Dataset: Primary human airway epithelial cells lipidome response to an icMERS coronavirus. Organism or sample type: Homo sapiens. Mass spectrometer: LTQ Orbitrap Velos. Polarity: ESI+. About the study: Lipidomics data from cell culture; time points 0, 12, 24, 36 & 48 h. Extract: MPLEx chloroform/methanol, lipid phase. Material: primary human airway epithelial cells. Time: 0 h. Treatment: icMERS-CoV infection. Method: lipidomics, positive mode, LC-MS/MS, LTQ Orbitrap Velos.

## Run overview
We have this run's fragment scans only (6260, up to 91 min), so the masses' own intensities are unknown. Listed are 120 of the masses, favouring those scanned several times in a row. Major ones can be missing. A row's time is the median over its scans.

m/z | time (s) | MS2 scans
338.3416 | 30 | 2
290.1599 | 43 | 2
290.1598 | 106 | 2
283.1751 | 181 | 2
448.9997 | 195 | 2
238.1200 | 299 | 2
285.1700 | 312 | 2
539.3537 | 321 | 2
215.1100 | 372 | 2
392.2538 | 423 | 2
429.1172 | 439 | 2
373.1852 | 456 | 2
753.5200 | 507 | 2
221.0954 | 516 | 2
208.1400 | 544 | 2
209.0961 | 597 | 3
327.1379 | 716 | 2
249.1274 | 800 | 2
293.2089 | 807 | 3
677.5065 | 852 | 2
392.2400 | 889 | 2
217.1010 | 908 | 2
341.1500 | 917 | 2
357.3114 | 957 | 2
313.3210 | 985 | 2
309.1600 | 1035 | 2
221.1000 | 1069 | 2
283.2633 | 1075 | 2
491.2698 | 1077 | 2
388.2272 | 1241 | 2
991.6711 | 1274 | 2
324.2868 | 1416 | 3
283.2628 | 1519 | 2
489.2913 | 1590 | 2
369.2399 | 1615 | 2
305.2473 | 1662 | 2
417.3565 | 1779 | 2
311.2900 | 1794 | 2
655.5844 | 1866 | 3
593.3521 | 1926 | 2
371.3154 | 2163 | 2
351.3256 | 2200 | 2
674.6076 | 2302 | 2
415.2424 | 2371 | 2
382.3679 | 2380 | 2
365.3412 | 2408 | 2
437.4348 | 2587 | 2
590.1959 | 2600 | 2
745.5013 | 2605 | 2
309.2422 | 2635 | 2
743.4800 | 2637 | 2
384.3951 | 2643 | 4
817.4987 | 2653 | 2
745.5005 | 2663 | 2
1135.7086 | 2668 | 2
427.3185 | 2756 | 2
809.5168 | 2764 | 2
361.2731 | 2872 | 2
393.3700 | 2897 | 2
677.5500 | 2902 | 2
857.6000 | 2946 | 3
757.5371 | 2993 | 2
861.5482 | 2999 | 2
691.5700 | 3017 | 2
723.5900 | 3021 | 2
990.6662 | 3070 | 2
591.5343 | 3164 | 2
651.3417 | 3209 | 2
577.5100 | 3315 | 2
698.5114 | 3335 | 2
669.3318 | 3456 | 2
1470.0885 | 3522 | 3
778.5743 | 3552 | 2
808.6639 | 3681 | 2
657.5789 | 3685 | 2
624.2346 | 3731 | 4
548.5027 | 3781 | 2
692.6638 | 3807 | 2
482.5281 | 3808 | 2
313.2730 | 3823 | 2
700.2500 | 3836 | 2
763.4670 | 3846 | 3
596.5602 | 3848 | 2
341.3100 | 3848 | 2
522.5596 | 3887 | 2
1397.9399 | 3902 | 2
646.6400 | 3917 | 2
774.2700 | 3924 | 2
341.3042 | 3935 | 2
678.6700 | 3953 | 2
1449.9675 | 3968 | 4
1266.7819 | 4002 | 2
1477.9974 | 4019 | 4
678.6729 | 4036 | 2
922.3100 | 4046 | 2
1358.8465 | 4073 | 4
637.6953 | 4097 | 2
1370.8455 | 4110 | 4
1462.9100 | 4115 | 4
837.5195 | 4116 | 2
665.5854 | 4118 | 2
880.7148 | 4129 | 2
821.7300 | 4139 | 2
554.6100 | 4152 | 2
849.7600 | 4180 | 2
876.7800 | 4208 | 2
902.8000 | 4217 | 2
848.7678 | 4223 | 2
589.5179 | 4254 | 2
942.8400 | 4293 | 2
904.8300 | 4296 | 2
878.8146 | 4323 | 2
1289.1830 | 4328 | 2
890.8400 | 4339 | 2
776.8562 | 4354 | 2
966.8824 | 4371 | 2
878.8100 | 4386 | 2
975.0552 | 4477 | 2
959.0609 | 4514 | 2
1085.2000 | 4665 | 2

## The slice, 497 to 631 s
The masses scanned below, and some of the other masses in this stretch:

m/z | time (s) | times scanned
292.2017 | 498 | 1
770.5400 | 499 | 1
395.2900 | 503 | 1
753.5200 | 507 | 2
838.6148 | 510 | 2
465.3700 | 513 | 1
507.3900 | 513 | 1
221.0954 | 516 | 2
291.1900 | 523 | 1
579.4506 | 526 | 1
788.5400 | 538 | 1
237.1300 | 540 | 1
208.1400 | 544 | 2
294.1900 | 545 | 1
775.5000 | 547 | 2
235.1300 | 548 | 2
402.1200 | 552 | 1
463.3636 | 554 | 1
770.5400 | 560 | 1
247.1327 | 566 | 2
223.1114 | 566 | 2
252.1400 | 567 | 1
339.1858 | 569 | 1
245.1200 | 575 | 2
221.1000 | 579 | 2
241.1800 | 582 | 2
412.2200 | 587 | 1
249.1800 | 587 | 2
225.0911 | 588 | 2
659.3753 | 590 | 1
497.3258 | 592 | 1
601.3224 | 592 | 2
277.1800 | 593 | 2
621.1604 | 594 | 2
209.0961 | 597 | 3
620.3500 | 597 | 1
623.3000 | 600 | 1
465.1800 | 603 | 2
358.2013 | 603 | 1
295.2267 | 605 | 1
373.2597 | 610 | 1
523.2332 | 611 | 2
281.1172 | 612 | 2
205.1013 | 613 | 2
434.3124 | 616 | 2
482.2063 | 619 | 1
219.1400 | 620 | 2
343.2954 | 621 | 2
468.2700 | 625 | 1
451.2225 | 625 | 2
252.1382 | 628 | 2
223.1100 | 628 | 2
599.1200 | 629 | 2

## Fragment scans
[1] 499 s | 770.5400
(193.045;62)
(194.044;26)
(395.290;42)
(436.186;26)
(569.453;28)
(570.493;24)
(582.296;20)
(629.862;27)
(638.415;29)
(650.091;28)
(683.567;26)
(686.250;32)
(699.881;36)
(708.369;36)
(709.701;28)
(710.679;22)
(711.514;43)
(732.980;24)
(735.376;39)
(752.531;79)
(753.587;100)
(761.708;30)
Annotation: Ion formula probably C42H76NO11+. Some main peaks are unassigned, so the spectrum may be mixed.

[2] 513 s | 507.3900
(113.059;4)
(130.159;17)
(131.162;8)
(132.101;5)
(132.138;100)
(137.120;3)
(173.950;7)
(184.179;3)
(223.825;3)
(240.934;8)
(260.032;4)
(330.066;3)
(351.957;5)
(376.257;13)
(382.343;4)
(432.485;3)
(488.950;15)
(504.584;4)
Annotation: Fragments with one fitting formula: 132.138 C7H18NO+, 130.159 C8H20N+. Formula: undetermined. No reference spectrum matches.

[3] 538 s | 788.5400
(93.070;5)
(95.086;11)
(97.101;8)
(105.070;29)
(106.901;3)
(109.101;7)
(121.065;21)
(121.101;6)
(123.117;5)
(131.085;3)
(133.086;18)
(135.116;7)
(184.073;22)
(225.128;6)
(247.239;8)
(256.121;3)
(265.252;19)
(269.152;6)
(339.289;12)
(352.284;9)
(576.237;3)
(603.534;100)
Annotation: PS 36:2, C42H78NO10P, [M+H]+; phosphatidylserine by its class-specific fragments.
Fragment ions: 93.070 C7H9+; 95.086 C7H11+; 97.101 C7H13+; 105.070 C8H9+; 109.101 C8H13+; 121.065 C8H9O+; 121.101 C9H13+; 123.117 C9H15+; 135.116 C10H15+; 225.128 C16H17O+; 265.252 C18H33O+; 339.289 C21H39O3+; 352.284 C21H38NO3+; 603.534 C39H71O4+

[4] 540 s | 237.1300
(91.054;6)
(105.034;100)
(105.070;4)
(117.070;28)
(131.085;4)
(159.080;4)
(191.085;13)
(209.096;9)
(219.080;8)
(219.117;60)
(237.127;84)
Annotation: Ion C17H17O+, likely [M+H]+ of C17H16O; structure open. Estimated probability 0.87.
Fragment ions: 91.054 C7H7+; 105.034 C7H5O+; 117.070 C9H9+; 191.085 C15H11+ loss of C2H6O; 209.096 C15H13O+ loss of C2H4; 219.117 C17H15+ loss of H2O; 237.127 precursor

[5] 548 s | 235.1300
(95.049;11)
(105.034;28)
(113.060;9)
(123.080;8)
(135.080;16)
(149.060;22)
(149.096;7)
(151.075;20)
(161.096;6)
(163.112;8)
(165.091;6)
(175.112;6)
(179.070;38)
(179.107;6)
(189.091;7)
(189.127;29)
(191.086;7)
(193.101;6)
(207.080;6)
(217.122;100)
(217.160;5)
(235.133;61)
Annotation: Ion C14H19O3+, likely [M+H]+ of C14H18O3; structure open. Estimated probability 0.82.
Fragment ions: 95.049 C6H7O+; 105.034 C7H5O+; 113.060 C6H9O2+; 123.080 C8H11O+; 135.080 C9H11O+; 149.060 C9H9O2+ loss of C5H10O; 149.096 C10H13O+ loss of C4H6O2; 151.075 C9H11O2+ loss of C5H8O; 161.096 C11H13O+ loss of C3H6O2; 163.112 C11H15O+ loss of C3H4O2; 165.091 C10H13O2+ loss of C4H6O; 175.112 C12H15O+ loss of C2H4O2; 179.070 C10H11O3+ loss of C4H8; 179.107 C11H15O2+ loss of C3H4O; 189.091 C12H13O2+ loss of C2H6O; 189.127 C13H17O+ loss of CH2O2; 217.122 C14H17O2+ loss of H2O; 235.133 precursor

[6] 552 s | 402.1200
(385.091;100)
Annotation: Ion C20H20NO8+, likely [M+NH4]+ of C20H16O8; structure open. Estimated probability 0.83.
Fragment ions: 385.091 C20H17O8+ loss of NH3
Ranked candidates for C20H16O8 [M+NH4]+: O=C1OCCOC(=O)c2ccc(cc2)C(=O)OCCOC(=O)c2ccc1cc2, p=0.44; O=C1OCCOC(=O)c2cccc(c2)C(=O)OCCOC(=O)c2cccc1c2, p=0.16; none of these, p=0.40

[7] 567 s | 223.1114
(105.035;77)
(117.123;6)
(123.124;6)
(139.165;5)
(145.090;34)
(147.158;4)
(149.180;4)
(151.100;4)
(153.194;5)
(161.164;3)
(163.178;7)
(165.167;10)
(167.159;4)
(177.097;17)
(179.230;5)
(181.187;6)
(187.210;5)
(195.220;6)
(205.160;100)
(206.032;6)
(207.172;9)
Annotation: Ion formula probably C16H15O+. This scan alone may not settle the call. Some main peaks are unassigned, so the spectrum may be mixed.

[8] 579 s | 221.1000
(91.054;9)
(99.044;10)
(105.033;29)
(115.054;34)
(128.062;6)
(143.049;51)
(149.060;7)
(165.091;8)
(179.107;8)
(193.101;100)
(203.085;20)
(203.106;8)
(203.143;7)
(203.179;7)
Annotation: Fragments with one fitting formula: 115.054 C9H7+, 91.054 C7H7+. Formula: undetermined. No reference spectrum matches.

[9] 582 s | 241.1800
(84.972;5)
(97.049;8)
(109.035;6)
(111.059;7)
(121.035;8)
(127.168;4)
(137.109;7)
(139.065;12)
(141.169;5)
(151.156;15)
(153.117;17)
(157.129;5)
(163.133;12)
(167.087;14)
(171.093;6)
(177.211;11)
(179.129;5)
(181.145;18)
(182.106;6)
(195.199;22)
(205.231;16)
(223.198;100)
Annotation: Composition C14H25O3+; not identified further. This scan alone may not settle the call. Some main peaks are unassigned, so the spectrum may be mixed.

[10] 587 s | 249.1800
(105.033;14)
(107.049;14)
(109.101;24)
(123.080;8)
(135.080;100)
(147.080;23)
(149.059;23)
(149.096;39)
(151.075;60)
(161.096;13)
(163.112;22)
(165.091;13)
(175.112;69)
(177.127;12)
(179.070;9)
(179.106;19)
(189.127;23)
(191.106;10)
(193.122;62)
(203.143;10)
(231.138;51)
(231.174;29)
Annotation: Formula: undetermined. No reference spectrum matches.

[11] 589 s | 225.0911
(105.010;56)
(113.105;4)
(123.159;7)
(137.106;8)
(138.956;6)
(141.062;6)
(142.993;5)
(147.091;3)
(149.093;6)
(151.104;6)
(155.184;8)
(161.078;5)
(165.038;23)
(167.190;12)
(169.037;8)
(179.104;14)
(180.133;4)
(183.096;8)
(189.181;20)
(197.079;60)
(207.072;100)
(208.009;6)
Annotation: Composition C15H13O2+; not identified further. This scan alone may not settle the call. Some main peaks are unassigned, so the spectrum may be mixed.

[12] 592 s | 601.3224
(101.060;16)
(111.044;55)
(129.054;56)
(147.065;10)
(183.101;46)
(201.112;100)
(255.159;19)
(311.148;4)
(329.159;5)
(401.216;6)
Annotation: Likely (AA-BD)3 cyclic, O=C1CCCCC(=O)OCCCCOC(=O)CCCCC(=O)OCCCCOC(=O)CCCCC(=O)OCCCCO1 (C30H48O12, [M+H]+). Estimated probability 0.81.
Fragment ions: 101.060 C5H9O2+; 111.044 C6H7O2+; 129.054 C6H9O3+; 147.065 C6H11O4+; 183.101 C10H15O3+; 201.112 C10H17O4+; 255.159 C14H23O4+; 329.159 C16H25O7+; 401.216 C20H33O8+
Ranked candidates for C30H48O12 [M+H]+: (AA-BD)3 cyclic, O=C1CCCCC(=O)OCCCCOC(=O)CCCCC(=O)OCCCCOC(=O)CCCCC(=O)OCCCCO1, p=0.81; none of these, p=0.19

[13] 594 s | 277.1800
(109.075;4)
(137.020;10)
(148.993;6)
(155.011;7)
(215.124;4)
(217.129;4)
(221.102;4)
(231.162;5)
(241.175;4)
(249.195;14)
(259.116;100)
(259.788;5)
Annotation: Composition C17H25O3+; not identified further. This scan alone may not settle the call. Some main peaks are unassigned, so the spectrum may be mixed.

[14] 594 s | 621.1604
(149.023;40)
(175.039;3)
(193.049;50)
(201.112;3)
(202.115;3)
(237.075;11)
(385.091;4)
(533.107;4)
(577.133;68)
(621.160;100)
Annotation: Ion formula probably C32H29O13+. Another ion of the same compound would help confirm this. Estimated probability 0.57.
Fragment ions: 149.023 C8H5O3+; 193.049 C10H9O4+; 201.112 C10H17O4+; 237.075 C12H13O5+; 385.091 C20H17O8+; 533.107 C28H21O11+ loss of C4H8O2; 577.133 C30H25O12+ loss of C2H4O; 621.160 precursor

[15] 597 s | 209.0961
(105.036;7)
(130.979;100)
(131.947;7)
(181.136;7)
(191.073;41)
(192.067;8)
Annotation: Composition C15H13O+; not identified further. This scan alone may not settle the call. Some main peaks are unassigned, so the spectrum may be mixed.

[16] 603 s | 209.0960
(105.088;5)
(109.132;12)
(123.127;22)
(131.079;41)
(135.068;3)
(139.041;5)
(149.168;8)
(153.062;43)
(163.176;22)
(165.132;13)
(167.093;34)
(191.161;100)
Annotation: Composition C15H13O+; not identified further. This scan alone may not settle the call. Some main peaks are unassigned, so the spectrum may be mixed.

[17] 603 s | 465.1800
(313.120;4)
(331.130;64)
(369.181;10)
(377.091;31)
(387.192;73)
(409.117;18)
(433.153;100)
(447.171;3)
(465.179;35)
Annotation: Losses from the precursor: CH4O to 433.153, C4H8 to 409.117. Formula candidates: C21H29N4O6S+, score 0.34. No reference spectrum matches.

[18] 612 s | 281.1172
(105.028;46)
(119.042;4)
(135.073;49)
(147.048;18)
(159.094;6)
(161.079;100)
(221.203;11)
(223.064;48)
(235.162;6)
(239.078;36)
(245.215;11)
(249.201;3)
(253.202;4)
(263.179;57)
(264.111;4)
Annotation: Composition C18H17O3+; not identified further. This scan alone may not settle the call. Some main peaks are unassigned, so the spectrum may be mixed.

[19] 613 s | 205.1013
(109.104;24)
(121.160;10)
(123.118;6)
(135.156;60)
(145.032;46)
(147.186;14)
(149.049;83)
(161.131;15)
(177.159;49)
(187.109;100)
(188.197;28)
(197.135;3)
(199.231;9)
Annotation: Ion formula probably C16H13+. Another ion of the same compound would help confirm this. Some main peaks are unassigned, so the spectrum may be mixed.

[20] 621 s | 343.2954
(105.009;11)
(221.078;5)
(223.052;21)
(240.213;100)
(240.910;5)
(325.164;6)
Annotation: Ion formula probably C19H39N2O3+. Some main peaks are unassigned, so the spectrum may be mixed.

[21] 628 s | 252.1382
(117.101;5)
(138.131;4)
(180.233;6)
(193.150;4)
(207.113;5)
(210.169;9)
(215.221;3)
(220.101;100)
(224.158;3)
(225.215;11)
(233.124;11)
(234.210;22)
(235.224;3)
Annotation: Composition C17H18NO+; not identified further. This scan alone may not settle the call. Some main peaks are unassigned, so the spectrum may be mixed.

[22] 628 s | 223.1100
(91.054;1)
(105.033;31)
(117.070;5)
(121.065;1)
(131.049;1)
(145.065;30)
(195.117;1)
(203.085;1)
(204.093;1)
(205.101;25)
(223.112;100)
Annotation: Ion C16H15O+, likely [M+H]+ of C16H14O; structure open. Estimated probability 0.85.
Fragment ions: 105.033 C7H5O+; 117.070 C9H9+; 145.065 C10H9O+ loss of C6H6; 205.101 C16H13+ loss of H2O; 223.112 precursor
Ranked candidates for C16H14O [M+H]+: Dypnone, CC(=CC(=O)c1ccccc1)c1ccccc1, p=0.07; 3-(4-methylphenyl)-1-phenylprop-2-en-1-one, Cc1ccc(C=CC(=O)c2ccccc2)cc1, p=0.07; 3-cyclohepta-1,3,6-trien-1-yl-1-phenylprop-2-en-1-one, O=C(C=CC1=CC=CCC=C1)c1ccccc1, p=0.07; 3-cyclohepta-1,4,6-trien-1-yl-1-phenylprop-2-en-1-one, O=C(C=CC1=CCC=CC=C1)c1ccccc1, p=0.03; none of these, p=0.76

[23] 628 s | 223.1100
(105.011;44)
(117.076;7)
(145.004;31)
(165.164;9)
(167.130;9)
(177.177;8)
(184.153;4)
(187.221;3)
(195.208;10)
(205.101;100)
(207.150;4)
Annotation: Ion C16H15O+, likely [M+H]+ of C16H14O; structure open. This scan alone may not settle the call. Estimated probability 0.81.
Fragment ions: 205.101 C16H13+ loss of H2O
Ranked candidates for C16H14O [M+H]+: Dypnone, CC(=CC(=O)c1ccccc1)c1ccccc1, p=0.12; 3-(4-methylphenyl)-1-phenylprop-2-en-1-one, Cc1ccc(C=CC(=O)c2ccccc2)cc1, p=0.08; 3-cyclohepta-1,3,6-trien-1-yl-1-phenylprop-2-en-1-one, O=C(C=CC1=CC=CCC=C1)c1ccccc1, p=0.05; 3-cyclohepta-1,4,6-trien-1-yl-1-phenylprop-2-en-1-one, O=C(C=CC1=CCC=CC=C1)c1ccccc1, p=0.03; none of these, p=0.72

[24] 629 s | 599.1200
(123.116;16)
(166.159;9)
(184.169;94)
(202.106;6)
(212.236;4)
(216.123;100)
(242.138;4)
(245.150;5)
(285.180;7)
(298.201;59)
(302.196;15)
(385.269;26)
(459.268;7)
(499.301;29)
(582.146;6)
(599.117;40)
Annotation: Fragments with one fitting formula: 166.159 C11H20N+, 123.116 C9H15+. Formula: undetermined. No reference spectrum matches.

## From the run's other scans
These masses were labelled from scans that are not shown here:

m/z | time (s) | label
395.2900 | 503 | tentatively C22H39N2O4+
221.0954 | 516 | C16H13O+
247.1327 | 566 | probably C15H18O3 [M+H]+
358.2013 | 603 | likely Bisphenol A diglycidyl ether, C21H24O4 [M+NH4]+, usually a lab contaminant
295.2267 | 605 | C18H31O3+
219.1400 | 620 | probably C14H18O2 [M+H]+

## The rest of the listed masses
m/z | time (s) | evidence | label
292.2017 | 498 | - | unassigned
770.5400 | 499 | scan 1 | tentatively C42H76NO11+ (the spectrum may be mixed)
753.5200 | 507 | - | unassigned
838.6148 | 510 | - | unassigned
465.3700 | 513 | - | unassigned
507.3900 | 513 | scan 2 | unassigned
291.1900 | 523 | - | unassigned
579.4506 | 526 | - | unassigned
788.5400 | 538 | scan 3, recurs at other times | PS 36:2, C42H78NO10P [M+H]+ (perhaps background, or a peak's tail)
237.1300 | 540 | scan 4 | probably C17H16O [M+H]+
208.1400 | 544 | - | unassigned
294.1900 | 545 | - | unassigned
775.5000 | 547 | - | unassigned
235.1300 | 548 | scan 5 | probably C14H18O3 [M+H]+
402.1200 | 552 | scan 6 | probably C20H16O8 [M+NH4]+
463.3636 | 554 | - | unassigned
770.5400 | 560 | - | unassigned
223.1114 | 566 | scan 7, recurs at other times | tentatively C16H15O+ (the spectrum may be mixed) (perhaps background, or a peak's tail)
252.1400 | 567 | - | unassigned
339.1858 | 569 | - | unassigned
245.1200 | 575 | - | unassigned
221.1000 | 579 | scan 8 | unassigned
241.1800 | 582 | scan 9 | probably C14H25O3+ (the spectrum may be mixed)
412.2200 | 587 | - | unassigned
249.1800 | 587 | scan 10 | unassigned
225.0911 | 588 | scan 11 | probably C15H13O2+ (the spectrum may be mixed)
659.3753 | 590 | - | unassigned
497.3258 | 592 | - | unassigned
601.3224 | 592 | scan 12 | likely (AA-BD)3 cyclic, C30H48O12 [M+H]+, usually a lab contaminant
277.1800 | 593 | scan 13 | probably C17H25O3+ (the spectrum may be mixed)
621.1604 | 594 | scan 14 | tentatively C32H29O13+
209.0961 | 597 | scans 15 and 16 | probably C15H13O+ (the spectrum may be mixed)
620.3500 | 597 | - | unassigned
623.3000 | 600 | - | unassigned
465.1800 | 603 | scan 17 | unassigned
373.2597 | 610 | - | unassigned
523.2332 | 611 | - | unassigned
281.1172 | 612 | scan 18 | probably C18H17O3+ (the spectrum may be mixed)
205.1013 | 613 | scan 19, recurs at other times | tentatively C16H13+ (the spectrum may be mixed) (perhaps background, or a peak's tail)
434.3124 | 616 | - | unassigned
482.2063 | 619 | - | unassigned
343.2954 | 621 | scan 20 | tentatively C19H39N2O3+ (the spectrum may be mixed)
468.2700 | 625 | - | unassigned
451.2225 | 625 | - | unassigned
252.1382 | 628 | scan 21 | probably C17H18NO+ (the spectrum may be mixed)
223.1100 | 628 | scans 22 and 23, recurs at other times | probably C16H14O [M+H]+ (perhaps background, or a peak's tail)
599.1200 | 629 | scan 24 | unassigned